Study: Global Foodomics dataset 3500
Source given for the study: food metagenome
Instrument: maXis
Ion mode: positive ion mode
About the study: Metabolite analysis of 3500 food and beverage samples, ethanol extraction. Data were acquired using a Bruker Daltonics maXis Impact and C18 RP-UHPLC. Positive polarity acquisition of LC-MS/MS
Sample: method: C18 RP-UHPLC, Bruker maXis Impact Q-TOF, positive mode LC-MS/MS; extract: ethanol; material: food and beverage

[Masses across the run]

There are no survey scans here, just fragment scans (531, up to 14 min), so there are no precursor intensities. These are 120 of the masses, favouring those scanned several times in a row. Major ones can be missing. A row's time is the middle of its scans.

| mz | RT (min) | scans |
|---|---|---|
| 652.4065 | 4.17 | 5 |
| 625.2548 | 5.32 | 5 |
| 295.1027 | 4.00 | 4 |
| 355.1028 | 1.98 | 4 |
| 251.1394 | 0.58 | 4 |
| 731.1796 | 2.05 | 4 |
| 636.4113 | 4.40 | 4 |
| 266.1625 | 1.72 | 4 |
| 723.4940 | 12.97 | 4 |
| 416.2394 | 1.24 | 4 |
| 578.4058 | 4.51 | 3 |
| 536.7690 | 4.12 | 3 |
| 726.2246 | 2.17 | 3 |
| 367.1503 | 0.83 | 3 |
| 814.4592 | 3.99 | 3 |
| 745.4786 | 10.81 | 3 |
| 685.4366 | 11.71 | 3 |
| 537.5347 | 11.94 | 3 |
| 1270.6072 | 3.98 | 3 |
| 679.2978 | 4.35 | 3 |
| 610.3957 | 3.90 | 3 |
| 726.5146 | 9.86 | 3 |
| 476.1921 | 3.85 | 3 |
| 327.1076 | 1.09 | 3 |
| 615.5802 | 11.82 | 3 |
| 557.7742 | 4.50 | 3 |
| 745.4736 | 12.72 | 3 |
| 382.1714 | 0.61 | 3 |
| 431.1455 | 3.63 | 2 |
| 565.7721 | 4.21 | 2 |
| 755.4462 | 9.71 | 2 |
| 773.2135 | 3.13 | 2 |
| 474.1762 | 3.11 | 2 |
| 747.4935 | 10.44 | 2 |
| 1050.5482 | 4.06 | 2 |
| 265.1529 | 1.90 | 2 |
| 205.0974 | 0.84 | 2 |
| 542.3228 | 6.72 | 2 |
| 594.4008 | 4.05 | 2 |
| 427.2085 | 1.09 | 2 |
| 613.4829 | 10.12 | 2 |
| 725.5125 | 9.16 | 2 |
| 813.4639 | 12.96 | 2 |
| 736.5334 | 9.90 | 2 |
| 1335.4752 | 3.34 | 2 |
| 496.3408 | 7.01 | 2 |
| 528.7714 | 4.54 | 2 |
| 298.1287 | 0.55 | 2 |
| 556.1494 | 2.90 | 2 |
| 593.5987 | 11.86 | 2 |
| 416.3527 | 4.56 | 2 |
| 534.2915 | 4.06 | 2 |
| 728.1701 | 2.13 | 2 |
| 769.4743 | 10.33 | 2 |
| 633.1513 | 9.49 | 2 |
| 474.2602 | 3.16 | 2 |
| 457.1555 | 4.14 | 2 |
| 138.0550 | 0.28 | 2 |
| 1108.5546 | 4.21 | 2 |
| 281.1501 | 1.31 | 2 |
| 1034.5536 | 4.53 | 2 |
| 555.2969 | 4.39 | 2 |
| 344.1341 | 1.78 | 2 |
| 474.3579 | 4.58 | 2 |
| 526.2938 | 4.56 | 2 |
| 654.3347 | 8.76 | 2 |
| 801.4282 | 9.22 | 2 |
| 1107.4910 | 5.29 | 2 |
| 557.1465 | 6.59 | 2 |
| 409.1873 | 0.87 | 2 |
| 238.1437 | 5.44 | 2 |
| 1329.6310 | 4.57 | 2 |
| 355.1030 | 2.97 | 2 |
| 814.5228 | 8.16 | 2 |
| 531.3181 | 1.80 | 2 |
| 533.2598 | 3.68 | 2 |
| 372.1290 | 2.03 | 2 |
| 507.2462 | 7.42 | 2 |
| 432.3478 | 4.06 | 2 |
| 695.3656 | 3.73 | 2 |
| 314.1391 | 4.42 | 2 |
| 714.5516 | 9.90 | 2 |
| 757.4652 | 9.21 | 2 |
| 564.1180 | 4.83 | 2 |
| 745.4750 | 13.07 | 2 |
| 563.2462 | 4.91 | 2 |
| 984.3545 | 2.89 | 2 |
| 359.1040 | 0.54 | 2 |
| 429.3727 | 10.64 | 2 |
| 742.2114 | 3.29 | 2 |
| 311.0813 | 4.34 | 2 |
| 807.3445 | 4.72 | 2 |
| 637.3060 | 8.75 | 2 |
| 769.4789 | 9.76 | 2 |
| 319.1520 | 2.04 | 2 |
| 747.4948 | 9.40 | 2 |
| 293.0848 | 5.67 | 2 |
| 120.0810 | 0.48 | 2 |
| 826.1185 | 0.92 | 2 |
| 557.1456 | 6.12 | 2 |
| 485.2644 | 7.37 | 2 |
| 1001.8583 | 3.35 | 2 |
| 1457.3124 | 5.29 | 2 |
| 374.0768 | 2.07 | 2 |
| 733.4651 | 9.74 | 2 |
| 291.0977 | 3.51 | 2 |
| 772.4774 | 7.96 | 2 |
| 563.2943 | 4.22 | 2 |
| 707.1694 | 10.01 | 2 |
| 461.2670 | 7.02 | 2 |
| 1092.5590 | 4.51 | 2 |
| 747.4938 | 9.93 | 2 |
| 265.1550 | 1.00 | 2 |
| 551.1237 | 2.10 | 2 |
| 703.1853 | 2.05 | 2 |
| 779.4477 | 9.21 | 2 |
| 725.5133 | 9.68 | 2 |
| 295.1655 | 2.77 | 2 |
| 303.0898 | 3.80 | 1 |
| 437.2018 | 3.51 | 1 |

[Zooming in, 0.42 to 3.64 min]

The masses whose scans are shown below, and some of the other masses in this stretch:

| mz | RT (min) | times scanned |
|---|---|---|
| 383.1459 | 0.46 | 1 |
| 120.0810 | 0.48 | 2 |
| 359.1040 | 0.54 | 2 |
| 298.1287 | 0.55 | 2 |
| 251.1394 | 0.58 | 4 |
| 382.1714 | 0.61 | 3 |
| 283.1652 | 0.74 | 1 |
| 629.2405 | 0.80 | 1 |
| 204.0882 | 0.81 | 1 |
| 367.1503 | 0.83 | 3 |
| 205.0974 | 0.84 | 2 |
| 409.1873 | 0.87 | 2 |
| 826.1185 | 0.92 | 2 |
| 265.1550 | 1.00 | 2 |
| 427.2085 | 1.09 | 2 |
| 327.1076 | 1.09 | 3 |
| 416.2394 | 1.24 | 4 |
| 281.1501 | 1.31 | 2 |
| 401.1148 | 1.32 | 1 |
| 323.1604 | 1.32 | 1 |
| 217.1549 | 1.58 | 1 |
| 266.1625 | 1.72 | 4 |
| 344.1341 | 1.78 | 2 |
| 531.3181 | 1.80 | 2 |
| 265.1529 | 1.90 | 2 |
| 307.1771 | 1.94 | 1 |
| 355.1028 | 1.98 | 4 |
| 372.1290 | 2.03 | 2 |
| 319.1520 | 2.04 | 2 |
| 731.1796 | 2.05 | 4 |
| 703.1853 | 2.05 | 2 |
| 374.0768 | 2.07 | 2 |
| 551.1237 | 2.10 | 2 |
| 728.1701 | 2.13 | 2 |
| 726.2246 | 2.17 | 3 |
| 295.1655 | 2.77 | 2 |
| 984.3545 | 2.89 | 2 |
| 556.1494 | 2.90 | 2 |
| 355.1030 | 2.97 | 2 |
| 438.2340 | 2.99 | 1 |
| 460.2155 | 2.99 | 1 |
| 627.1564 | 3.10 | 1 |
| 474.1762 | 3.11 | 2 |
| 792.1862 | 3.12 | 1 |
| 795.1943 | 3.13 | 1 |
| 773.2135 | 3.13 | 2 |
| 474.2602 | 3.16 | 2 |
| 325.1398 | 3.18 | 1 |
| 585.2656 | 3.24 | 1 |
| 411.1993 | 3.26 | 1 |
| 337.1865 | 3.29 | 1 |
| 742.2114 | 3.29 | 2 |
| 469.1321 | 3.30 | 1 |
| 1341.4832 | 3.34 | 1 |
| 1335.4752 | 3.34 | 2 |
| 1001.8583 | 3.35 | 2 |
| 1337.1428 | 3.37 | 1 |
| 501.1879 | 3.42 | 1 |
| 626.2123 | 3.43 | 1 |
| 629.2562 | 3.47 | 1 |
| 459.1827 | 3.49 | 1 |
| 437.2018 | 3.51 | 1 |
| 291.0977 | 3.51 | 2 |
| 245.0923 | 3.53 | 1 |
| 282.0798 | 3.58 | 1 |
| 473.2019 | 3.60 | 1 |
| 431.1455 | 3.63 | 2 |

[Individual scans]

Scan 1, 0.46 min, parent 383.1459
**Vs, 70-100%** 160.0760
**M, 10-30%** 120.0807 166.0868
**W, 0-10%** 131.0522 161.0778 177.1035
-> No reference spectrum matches. No confident formula. Fragments with one fitting formula: 166.0868 C9H12NO2+, 120.0807 C8H10N+. Commonly read as 120.0807 (phenylalanine immonium), though other structures fit.

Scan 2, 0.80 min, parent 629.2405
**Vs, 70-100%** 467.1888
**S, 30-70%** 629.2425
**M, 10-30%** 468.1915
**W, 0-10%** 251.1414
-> Likely formula C27H42O15 ([M+Na]+, ion C27H42NaO15+). This scan alone may not settle the call. (p = 0.85).
Fragment ions:
- 251.1414 C16H20NaO+
- 467.1888 C21H32NaO10+
- 629.2425 C27H42NaO15+ precursor

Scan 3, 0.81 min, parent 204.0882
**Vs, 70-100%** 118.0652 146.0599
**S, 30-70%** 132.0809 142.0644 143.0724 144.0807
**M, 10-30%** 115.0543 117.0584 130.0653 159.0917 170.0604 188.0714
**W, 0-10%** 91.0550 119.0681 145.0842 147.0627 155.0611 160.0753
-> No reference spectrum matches. No confident formula. Fragments with one fitting formula: 159.0917 C10H11N2+, 144.0807 C10H10N+, 132.0809 C9H10N+, 130.0653 C9H8N+. Commonly read as 130.0653 (indole methylene), though other structures fit.

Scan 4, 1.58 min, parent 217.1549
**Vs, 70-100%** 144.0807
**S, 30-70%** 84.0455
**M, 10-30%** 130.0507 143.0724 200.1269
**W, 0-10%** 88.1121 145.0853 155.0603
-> Ion formula C10H21N2O3+; adduct and structure open. This scan alone may not settle the call. Much of the strong signal is not assigned to this ion.

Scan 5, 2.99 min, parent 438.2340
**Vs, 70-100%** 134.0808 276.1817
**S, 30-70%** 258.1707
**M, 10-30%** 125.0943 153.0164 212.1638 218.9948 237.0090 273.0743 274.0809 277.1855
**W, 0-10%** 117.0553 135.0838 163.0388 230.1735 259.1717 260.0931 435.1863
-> Ion formula probably C18H33N5NaO6+. This ion alone may not settle the call. (p = 0.69).
Fragment ions:
- 117.0553 C5H9O3+
- 125.0943 C6H14NaO+
- 134.0808 C5H12NO3+
- 163.0388 C9H7O3+
- 212.1638 C12H22NO2+
- 258.1707 C13H24NO4+

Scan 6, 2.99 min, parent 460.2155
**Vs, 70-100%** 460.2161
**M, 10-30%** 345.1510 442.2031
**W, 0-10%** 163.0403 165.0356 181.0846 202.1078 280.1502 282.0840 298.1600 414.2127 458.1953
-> Ion formula probably C19H35NNaO10+. This ion alone may not settle the call.

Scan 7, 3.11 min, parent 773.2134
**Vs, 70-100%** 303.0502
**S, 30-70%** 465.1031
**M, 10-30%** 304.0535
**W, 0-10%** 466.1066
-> [M+H]+ of C33H40O21; a weak lead is CC1OC(OCC2OC(Oc3cc(O)c4c(=O)c(OC5OC(CO)C(O)C(O)C5O)c(-c5ccc(O)c(O)c5)oc4c3)C(O)C(O)C2O)C(O)C(O)C1O or something close to it. (p = 0.53). Class: Flavonoids.
Fragment ions:
- 303.0502 C15H11O7+
- 465.1031 C21H21O12+

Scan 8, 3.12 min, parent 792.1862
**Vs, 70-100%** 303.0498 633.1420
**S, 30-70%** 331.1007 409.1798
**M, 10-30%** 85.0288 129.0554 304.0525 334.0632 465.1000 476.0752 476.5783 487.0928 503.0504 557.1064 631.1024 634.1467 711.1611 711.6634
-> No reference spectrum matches. No confident formula. Fragments with one fitting formula: 85.0288 C4H5O2+.

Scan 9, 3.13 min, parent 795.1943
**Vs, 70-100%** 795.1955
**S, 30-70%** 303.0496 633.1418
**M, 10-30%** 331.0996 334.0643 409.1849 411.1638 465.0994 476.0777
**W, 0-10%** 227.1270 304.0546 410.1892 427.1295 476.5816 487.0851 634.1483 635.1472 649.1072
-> Appears at about the same time as scan 7, and the two masses fit one molecule, C33H40O21, as [M+H]+ there and [M+Na]+ here. That would make the ion C33H40NaO21+.
Structure candidates for C33H40O21 [M+Na]+, most likely first:
- CC1OC(OCC2OC(Oc3cc4c(=O)cc(OC5OC(CO)C(O)C(O)C5O)cc-4oc3-c3cc(O)c(O)c(O)c3)C(O)C(O)C2O)C(O)C(O)C1O: 8%
- quercetin 3-rutinoside-7-galactoside, CC1OC(OCC2OC(Oc3c(-c4ccc(O)c(O)c4)oc4cc(OC5OC(CO)C(O)C(O)C5O)cc(O)c4c3=O)C(O)C(O)C2O)C(O)C(O)C1O: 5%
- something else: 87%
Fragment ions:
- 227.1270 C12H19O4+
- 303.0496 C15H11O7+
- 331.0996 C12H20NaO9+
- 465.0994 C19H22NaO12+
- 476.0777 C16H21NaO15+•
- 487.0851 C21H20NaO12+
- 633.1418 C27H30NaO16+
- 634.1483 C27H31NaO16+•
- 795.1955 C33H40NaO21+ precursor

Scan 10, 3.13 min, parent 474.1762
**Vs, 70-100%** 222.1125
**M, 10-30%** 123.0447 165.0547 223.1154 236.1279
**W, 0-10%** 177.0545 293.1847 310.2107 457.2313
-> Likely formula C24H27NO9 ([M+H]+, ion C24H28NO9+). This scan alone may not settle the call. (p = 0.75).
Fragment ions:
- 123.0447 C7H7O2+
- 165.0547 C9H9O3+
- 177.0545 C10H9O3+
- 222.1125 C12H16NO3+
- 236.1279 C13H18NO3+

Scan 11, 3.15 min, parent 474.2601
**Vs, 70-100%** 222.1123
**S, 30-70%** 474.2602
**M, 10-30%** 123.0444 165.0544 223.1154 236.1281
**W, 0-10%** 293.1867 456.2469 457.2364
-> Likely Di-dihydrocaffeoyl spermidine, O=C(CCc1ccc(O)c(O)c1)NCCCCNCCCNC(=O)CCc1ccc(O)c(O)c1 (C25H35N3O6, [M+H]+). (p = 0.81). Class: Phenols.
Structure candidates for C25H35N3O6 [M+H]+, most likely first:
- Di-dihydrocaffeoyl spermidine, O=C(CCc1ccc(O)c(O)c1)NCCCCNCCCNC(=O)CCc1ccc(O)c(O)c1: 81%
- NCCCCN(CCCNC(=O)CCc1ccc(O)c(O)c1)C(=O)CCc1ccc(O)c(O)c1: 6%
- NCCCNCCCCN(C(=O)CCc1ccc(O)c(O)c1)C(=O)CCc1ccc(O)c(O)c1: 3%
- NCCCN(CCCCNC(=O)CCc1ccc(O)c(O)c1)C(=O)CCc1ccc(O)c(O)c1: 3%
- something else: 7%
Fragment ions:
- 123.0444 C7H7O2+ (*Cc1ccc(O)c(O)c1)
- 165.0544 C9H9O3+ (*C(=O)CCc1ccc(O)c(O)c1)
- 222.1123 C12H16NO3+ (*CCCNC(=O)CCc1ccc(O)c(O)c1)
- 236.1281 C13H18NO3+ (*CCCCNC(=O)CCc1ccc(O)c(O)c1)
- 293.1867 C16H25N2O3+
- 474.2602 C25H36N3O6+ precursor

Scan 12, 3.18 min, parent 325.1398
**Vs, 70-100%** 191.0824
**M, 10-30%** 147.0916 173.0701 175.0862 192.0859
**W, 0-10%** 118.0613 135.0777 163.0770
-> Likely Quinoxalinedione + 2Methyl +, Cc1cc2[nH]c(=O)c(=O)n(CC(O)C(O)C(O)CO)c2cc1C (C15H20N2O6, [M+H]+). (p = 0.78). Class: Diazanaphthalenes.
Structure candidates for C15H20N2O6 [M+H]+, most likely first:
- Quinoxalinedione + 2Methyl +, Cc1cc2[nH]c(=O)c(=O)n(CC(O)C(O)C(O)CO)c2cc1C: 78%
- Cc1cc2[nH]c(=O)c(=O)[nH]c2c(CC(O)C(O)C(O)CO)c1C: 5%
- something else: 17%
Fragment ions:
- 147.0916 C9H11N2+
- 173.0701 C10H9N2O+
- 175.0862 C10H11N2O+
- 191.0824 C10H11N2O2+ (*n1c(=O)c(=O)[nH]c2cc(C)c(C)cc21)

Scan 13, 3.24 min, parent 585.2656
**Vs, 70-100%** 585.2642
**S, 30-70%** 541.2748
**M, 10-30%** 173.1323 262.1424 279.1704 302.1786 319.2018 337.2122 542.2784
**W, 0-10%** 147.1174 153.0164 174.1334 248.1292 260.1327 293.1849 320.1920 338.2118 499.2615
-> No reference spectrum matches. No confident formula. Losses from the precursor: CO2 to 541.2748. Fragments with one fitting formula: 173.1323 C13H17+, 147.1174 C11H15+.

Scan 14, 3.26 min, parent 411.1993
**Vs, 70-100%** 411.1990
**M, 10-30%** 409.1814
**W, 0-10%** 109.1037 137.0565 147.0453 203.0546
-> Ion formula probably C19H32NaO8+.

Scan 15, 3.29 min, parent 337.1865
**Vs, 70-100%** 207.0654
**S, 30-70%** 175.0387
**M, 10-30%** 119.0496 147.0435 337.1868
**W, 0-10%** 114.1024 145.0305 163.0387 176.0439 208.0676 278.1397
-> Tentatively Sinapoylagmatine, COc1cc(C=CC(=O)NCCCCN=C(N)N)cc(OC)c1O (C16H24N4O4, [M+H]+). (p = 0.66). Class: Cinnamic acids and derivatives.
Structure candidates for C16H24N4O4 [M+H]+, most likely first:
- Sinapoylagmatine, COc1cc(C=CC(=O)NCCCCN=C(N)N)cc(OC)c1O: 66%
- something else: 34%
Fragment ions:
- 114.1024 C5H12N3+
- 119.0496 C8H7O+
- 147.0435 C9H7O2+
- 163.0387 C9H7O3+
- 175.0387 C10H7O3+
- 207.0654 C11H11O4+
- 337.1868 C16H25N4O4+ precursor

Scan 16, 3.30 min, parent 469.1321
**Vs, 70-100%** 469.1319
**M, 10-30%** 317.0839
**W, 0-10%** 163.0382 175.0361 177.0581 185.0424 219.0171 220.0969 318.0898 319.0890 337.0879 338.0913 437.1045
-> Likely Gaultherin, COC(=O)c1ccccc1OC1OC(COC2OCC(O)C(O)C2O)C(O)C(O)C1O or a close isomer (C19H26O12, [M+Na]+). (p = 0.87). Class: Organooxygen compounds.
Structure candidates for C19H26O12 [M+Na]+, most likely first:
- Gaultherin, COC(=O)c1ccccc1OC1OC(COC2OCC(O)C(O)C2O)C(O)C(O)C1O: 40%
- something else: 60%
Fragment ions:
- 175.0361 C8H8NaO3+
- 185.0424 C6H10NaO5+
- 317.0839 C11H18NaO9+
- 437.1045 C18H22NaO11+ loss of CH4O
- 469.1319 C19H26NaO12+ precursor

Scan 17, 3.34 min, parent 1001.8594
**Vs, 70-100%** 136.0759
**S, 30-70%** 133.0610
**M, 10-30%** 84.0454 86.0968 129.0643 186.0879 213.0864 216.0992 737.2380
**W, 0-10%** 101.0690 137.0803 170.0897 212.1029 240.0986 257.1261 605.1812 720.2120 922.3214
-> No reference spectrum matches. No confident formula. Fragments with one fitting formula: 136.0759 C8H10NO+, 86.0968 C5H12N+. Commonly read as 136.0759 (tyrosine immonium), though other structures fit.

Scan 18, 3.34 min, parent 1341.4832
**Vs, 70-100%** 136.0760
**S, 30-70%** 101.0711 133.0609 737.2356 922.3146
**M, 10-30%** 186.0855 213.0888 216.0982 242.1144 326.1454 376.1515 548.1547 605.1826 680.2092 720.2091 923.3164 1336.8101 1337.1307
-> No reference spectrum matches. No confident formula. Fragments with one fitting formula: 136.0760 C8H10NO+, 101.0711 C4H9N2O+. Commonly read as 136.0760 (tyrosine immonium), though other structures fit.

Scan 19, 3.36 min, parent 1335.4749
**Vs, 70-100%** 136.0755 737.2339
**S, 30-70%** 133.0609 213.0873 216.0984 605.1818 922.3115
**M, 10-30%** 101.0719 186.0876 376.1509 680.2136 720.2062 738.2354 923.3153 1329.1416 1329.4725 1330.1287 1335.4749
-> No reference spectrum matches. No confident formula. Fragments with one fitting formula: 136.0755 C8H10NO+. Commonly read as 136.0755 (tyrosine immonium), though other structures fit.

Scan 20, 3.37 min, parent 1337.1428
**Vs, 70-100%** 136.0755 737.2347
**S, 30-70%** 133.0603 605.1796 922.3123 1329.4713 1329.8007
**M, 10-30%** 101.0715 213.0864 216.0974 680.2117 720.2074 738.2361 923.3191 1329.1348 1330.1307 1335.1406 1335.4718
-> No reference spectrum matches. No confident formula. Fragments with one fitting formula: 136.0755 C8H10NO+, 101.0715 C4H9N2O+. Commonly read as 136.0755 (tyrosine immonium), though other structures fit.

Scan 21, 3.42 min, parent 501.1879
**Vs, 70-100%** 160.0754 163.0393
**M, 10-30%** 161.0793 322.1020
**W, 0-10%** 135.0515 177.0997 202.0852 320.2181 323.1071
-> Ion formula probably C25H29N2O9+. (p = 0.70). Class: Organooxygen compounds.
Structure candidates for C25H28N2O9 [M+H]+, most likely first:
- O=C(C=Cc1ccc(O)c(O)c1)NCCc1c[nH]c2ccc(OC3OC(CO)C(O)C(O)C3O)cc12 (in silico): 14%
- something else: 86%
Fragment ions:
- 160.0754 C10H10NO+
- 163.0393 C9H7O3+
- 322.1020 C11H18N2O9+•
- 323.1071 C23H15O2+

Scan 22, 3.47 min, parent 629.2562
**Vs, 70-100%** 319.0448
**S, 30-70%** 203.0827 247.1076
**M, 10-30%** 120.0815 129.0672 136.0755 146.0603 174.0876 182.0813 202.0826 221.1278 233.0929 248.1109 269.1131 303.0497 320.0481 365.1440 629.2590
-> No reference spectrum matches. No confident formula. Fragments with one fitting formula: 174.0876 C6H12N3O3+, 136.0755 C8H10NO+, 120.0815 C8H10N+. Commonly read as 136.0755 (tyrosine immonium), though other structures fit.

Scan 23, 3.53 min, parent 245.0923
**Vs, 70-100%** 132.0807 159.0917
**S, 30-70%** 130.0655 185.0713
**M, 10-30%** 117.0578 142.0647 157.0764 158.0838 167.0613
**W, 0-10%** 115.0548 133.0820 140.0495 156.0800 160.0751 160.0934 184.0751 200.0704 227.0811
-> Ion formula C13H13N2O3+; adduct and structure open. (p = 0.99). Class: Indoles and derivatives.
Fragment ions:
- 115.0548 C9H7+
- 117.0578 C8H7N+•
- 130.0655 C9H8N+
- 132.0807 C9H10N+
- 140.0495 C10H6N+
- 142.0647 C10H8N+
- 156.0800 C11H10N+ loss of C2H3NO3
- 157.0764 C10H9N2+ loss of C3H4O3
- 158.0838 C10H10N2+•
- 159.0917 C10H11N2+ loss of C3H2O3
- 160.0751 C10H10NO+ loss of C3H3NO2
- 167.0613 C11H7N2+ loss of C2H6O3
- 184.0751 C12H10NO+ loss of CH3NO2
- 185.0713 C11H9N2O+ loss of C2H4O2
- 200.0704 C12H10NO2+ loss of CH3NO
- 227.0811 C13H11N2O2+ loss of H2O

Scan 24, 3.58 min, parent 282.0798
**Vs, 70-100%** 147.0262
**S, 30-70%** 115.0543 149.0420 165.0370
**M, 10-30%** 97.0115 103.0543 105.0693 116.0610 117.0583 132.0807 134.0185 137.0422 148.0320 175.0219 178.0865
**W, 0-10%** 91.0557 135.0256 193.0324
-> Ion formula probably C13H16NO4S+. (p = 0.85).
Fragment ions:
- 97.0115 C5H5S+
- 103.0543 C8H7+
- 105.0693 C8H9+
- 115.0543 C9H7+
- 117.0583 C8H7N+•
- 132.0807 C9H10N+
- 134.0185 C8H6S+•
- 135.0256 C8H7S+
- 137.0422 C8H9S+
- 147.0262 C9H7S+
- 149.0420 C9H9S+
- 165.0370 C9H9OS+
- 175.0219 C10H7OS+
- 178.0865 C10H12NO2+
- 193.0324 C10H9O2S+ loss of C3H7NO2

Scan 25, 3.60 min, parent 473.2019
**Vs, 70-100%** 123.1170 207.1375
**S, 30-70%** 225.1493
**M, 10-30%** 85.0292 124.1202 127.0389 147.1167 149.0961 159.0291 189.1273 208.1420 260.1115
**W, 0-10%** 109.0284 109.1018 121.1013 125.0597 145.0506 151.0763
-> Ion formula C22H33O11+; adduct and structure open. (p = 0.95).
Fragment ions:
- 85.0292 C4H5O2+
- 109.0284 C6H5O2+
- 109.1018 C8H13+
- 121.1013 C9H13+
- 123.1170 C9H15+
- 125.0597 C7H9O2+
- 127.0389 C6H7O3+
- 145.0506 C6H9O4+
- 147.1167 C11H15+
- 149.0961 C10H13O+
- 151.0763 C9H11O2+
- 159.0291 C6H7O5+
- 189.1273 C13H17O+
- 207.1375 C13H19O2+
- 225.1493 C13H21O3+

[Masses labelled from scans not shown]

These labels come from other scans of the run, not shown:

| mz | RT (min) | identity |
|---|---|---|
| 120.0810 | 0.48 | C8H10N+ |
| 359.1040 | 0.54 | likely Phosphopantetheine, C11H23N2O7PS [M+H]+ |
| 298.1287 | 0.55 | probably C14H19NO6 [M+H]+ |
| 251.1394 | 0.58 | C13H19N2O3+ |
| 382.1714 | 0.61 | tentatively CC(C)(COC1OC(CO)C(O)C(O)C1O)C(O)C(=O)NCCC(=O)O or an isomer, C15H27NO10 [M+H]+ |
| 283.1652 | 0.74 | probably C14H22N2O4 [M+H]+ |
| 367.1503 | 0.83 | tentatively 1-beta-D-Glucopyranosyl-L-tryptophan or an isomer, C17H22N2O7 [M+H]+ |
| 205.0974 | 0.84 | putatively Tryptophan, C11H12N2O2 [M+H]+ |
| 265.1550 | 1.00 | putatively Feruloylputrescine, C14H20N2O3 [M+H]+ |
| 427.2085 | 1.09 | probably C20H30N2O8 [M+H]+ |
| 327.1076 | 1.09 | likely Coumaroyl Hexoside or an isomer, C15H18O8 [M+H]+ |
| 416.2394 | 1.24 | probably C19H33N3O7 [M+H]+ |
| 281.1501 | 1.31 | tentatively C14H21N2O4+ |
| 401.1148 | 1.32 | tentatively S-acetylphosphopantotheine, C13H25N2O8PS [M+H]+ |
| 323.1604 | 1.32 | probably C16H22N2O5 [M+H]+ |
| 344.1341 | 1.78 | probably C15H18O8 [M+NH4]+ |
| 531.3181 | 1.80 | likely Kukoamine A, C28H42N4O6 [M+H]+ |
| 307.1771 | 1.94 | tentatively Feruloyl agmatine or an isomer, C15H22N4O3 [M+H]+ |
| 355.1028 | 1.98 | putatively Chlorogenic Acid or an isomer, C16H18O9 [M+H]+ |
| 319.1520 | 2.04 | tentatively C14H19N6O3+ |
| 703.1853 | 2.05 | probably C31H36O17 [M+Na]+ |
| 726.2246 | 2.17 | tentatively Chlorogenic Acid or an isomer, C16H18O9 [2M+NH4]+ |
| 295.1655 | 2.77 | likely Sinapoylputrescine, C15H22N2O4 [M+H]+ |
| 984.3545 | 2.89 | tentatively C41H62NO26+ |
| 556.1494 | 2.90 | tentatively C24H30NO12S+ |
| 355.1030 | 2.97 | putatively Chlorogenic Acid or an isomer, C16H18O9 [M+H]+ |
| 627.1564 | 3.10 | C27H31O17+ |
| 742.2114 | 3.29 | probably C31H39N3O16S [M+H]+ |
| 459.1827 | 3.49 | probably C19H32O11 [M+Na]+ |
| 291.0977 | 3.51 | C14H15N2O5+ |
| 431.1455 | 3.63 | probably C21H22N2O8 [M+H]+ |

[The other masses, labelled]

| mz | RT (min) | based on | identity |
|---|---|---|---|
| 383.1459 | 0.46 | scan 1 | no label |
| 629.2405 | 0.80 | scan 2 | probably C27H42O15 [M+Na]+ |
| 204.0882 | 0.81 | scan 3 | no label |
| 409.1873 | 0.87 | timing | probably [2M+H]+ of the molecule that gives 205.0974 (putatively Tryptophan) |
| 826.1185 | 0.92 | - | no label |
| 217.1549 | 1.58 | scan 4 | probably C10H21N2O3+ (the spectrum may be mixed) |
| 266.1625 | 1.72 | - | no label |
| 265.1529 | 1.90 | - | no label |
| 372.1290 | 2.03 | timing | probably [M+NH4]+ of the molecule that gives 355.1028 (putatively Chlorogenic Acid or an isomer) |
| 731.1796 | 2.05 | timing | probably [2M+Na]+ of the molecule that gives 355.1028 (putatively Chlorogenic Acid or an isomer) |
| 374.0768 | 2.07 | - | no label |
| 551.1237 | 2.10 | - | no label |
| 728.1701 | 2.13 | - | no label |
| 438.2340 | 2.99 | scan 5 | tentatively C18H33N5NaO6+ |
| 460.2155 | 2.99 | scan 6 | tentatively C19H35NNaO10+ |
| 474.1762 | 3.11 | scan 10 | probably C24H27NO9 [M+H]+ |
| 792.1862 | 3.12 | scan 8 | no label |
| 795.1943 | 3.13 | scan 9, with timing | probably [M+Na]+ of the molecule that gives 773.2135 (C33H40O21) |
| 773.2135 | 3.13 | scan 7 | tentatively CC1OC(OCC2OC(Oc3cc(O)c4c(=O)c(OC5OC(CO)C(O)C(O)C5O)c(-c5ccc(O)c(O)c5)oc4c3)C(O)C(O)C2O)C(O)C(O)C1O or an isomer, C33H40O21 [M+H]+ |
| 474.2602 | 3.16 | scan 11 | likely Di-dihydrocaffeoyl spermidine, C25H35N3O6 [M+H]+ |
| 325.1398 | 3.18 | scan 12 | likely Quinoxalinedione + 2Methyl +, C15H20N2O6 [M+H]+ |
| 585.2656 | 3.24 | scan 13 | no label |
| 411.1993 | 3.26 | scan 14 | tentatively C19H32NaO8+ |
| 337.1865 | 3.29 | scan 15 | tentatively Sinapoylagmatine, C16H24N4O4 [M+H]+ |
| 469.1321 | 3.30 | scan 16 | likely Gaultherin or an isomer, C19H26O12 [M+Na]+ |
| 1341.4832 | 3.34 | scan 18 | no label |
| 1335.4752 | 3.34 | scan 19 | no label |
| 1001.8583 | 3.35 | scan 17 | no label |
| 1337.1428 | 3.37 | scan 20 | no label |
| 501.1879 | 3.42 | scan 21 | tentatively C25H29N2O9+ |
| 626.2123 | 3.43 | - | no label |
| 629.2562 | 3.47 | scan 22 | no label |
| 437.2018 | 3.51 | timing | probably [M+H]+ of the molecule that gives 459.1827 (C19H32O11) |
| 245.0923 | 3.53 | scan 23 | C13H13N2O3+ |
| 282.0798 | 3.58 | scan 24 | tentatively C13H16NO4S+ |
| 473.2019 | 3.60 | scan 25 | C22H33O11+ |

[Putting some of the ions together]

- At 0.84 min, 2 masses probably come from one molecule, putatively Tryptophan (C11H12N2O2): 205.0974 [M+H]+ and 409.1873 [2M+H]+.
- At 1.98 min, 3 masses probably come from one molecule, putatively Chlorogenic Acid or an isomer (C16H18O9): 355.1028 [M+H]+, 372.1290 [M+NH4]+ and 731.1796 [2M+Na]+.
- At 3.13 min, 2 masses probably come from one molecule, tentatively CC1OC(OCC2OC(Oc3cc(O)c4c(=O)c(OC5OC(CO)C(O)C(O)C5O)c(-c5ccc(O)c(O)c5)oc4c3)C(O)C(O)C2O)C(O)C(O)C1O or an isomer (C33H40O21): 773.2135 [M+H]+ and 795.1943 [M+Na]+.
- At 3.49 min, 2 masses probably come from one molecule, C19H32O11: 459.1827 [M+Na]+ and 437.2018 [M+H]+.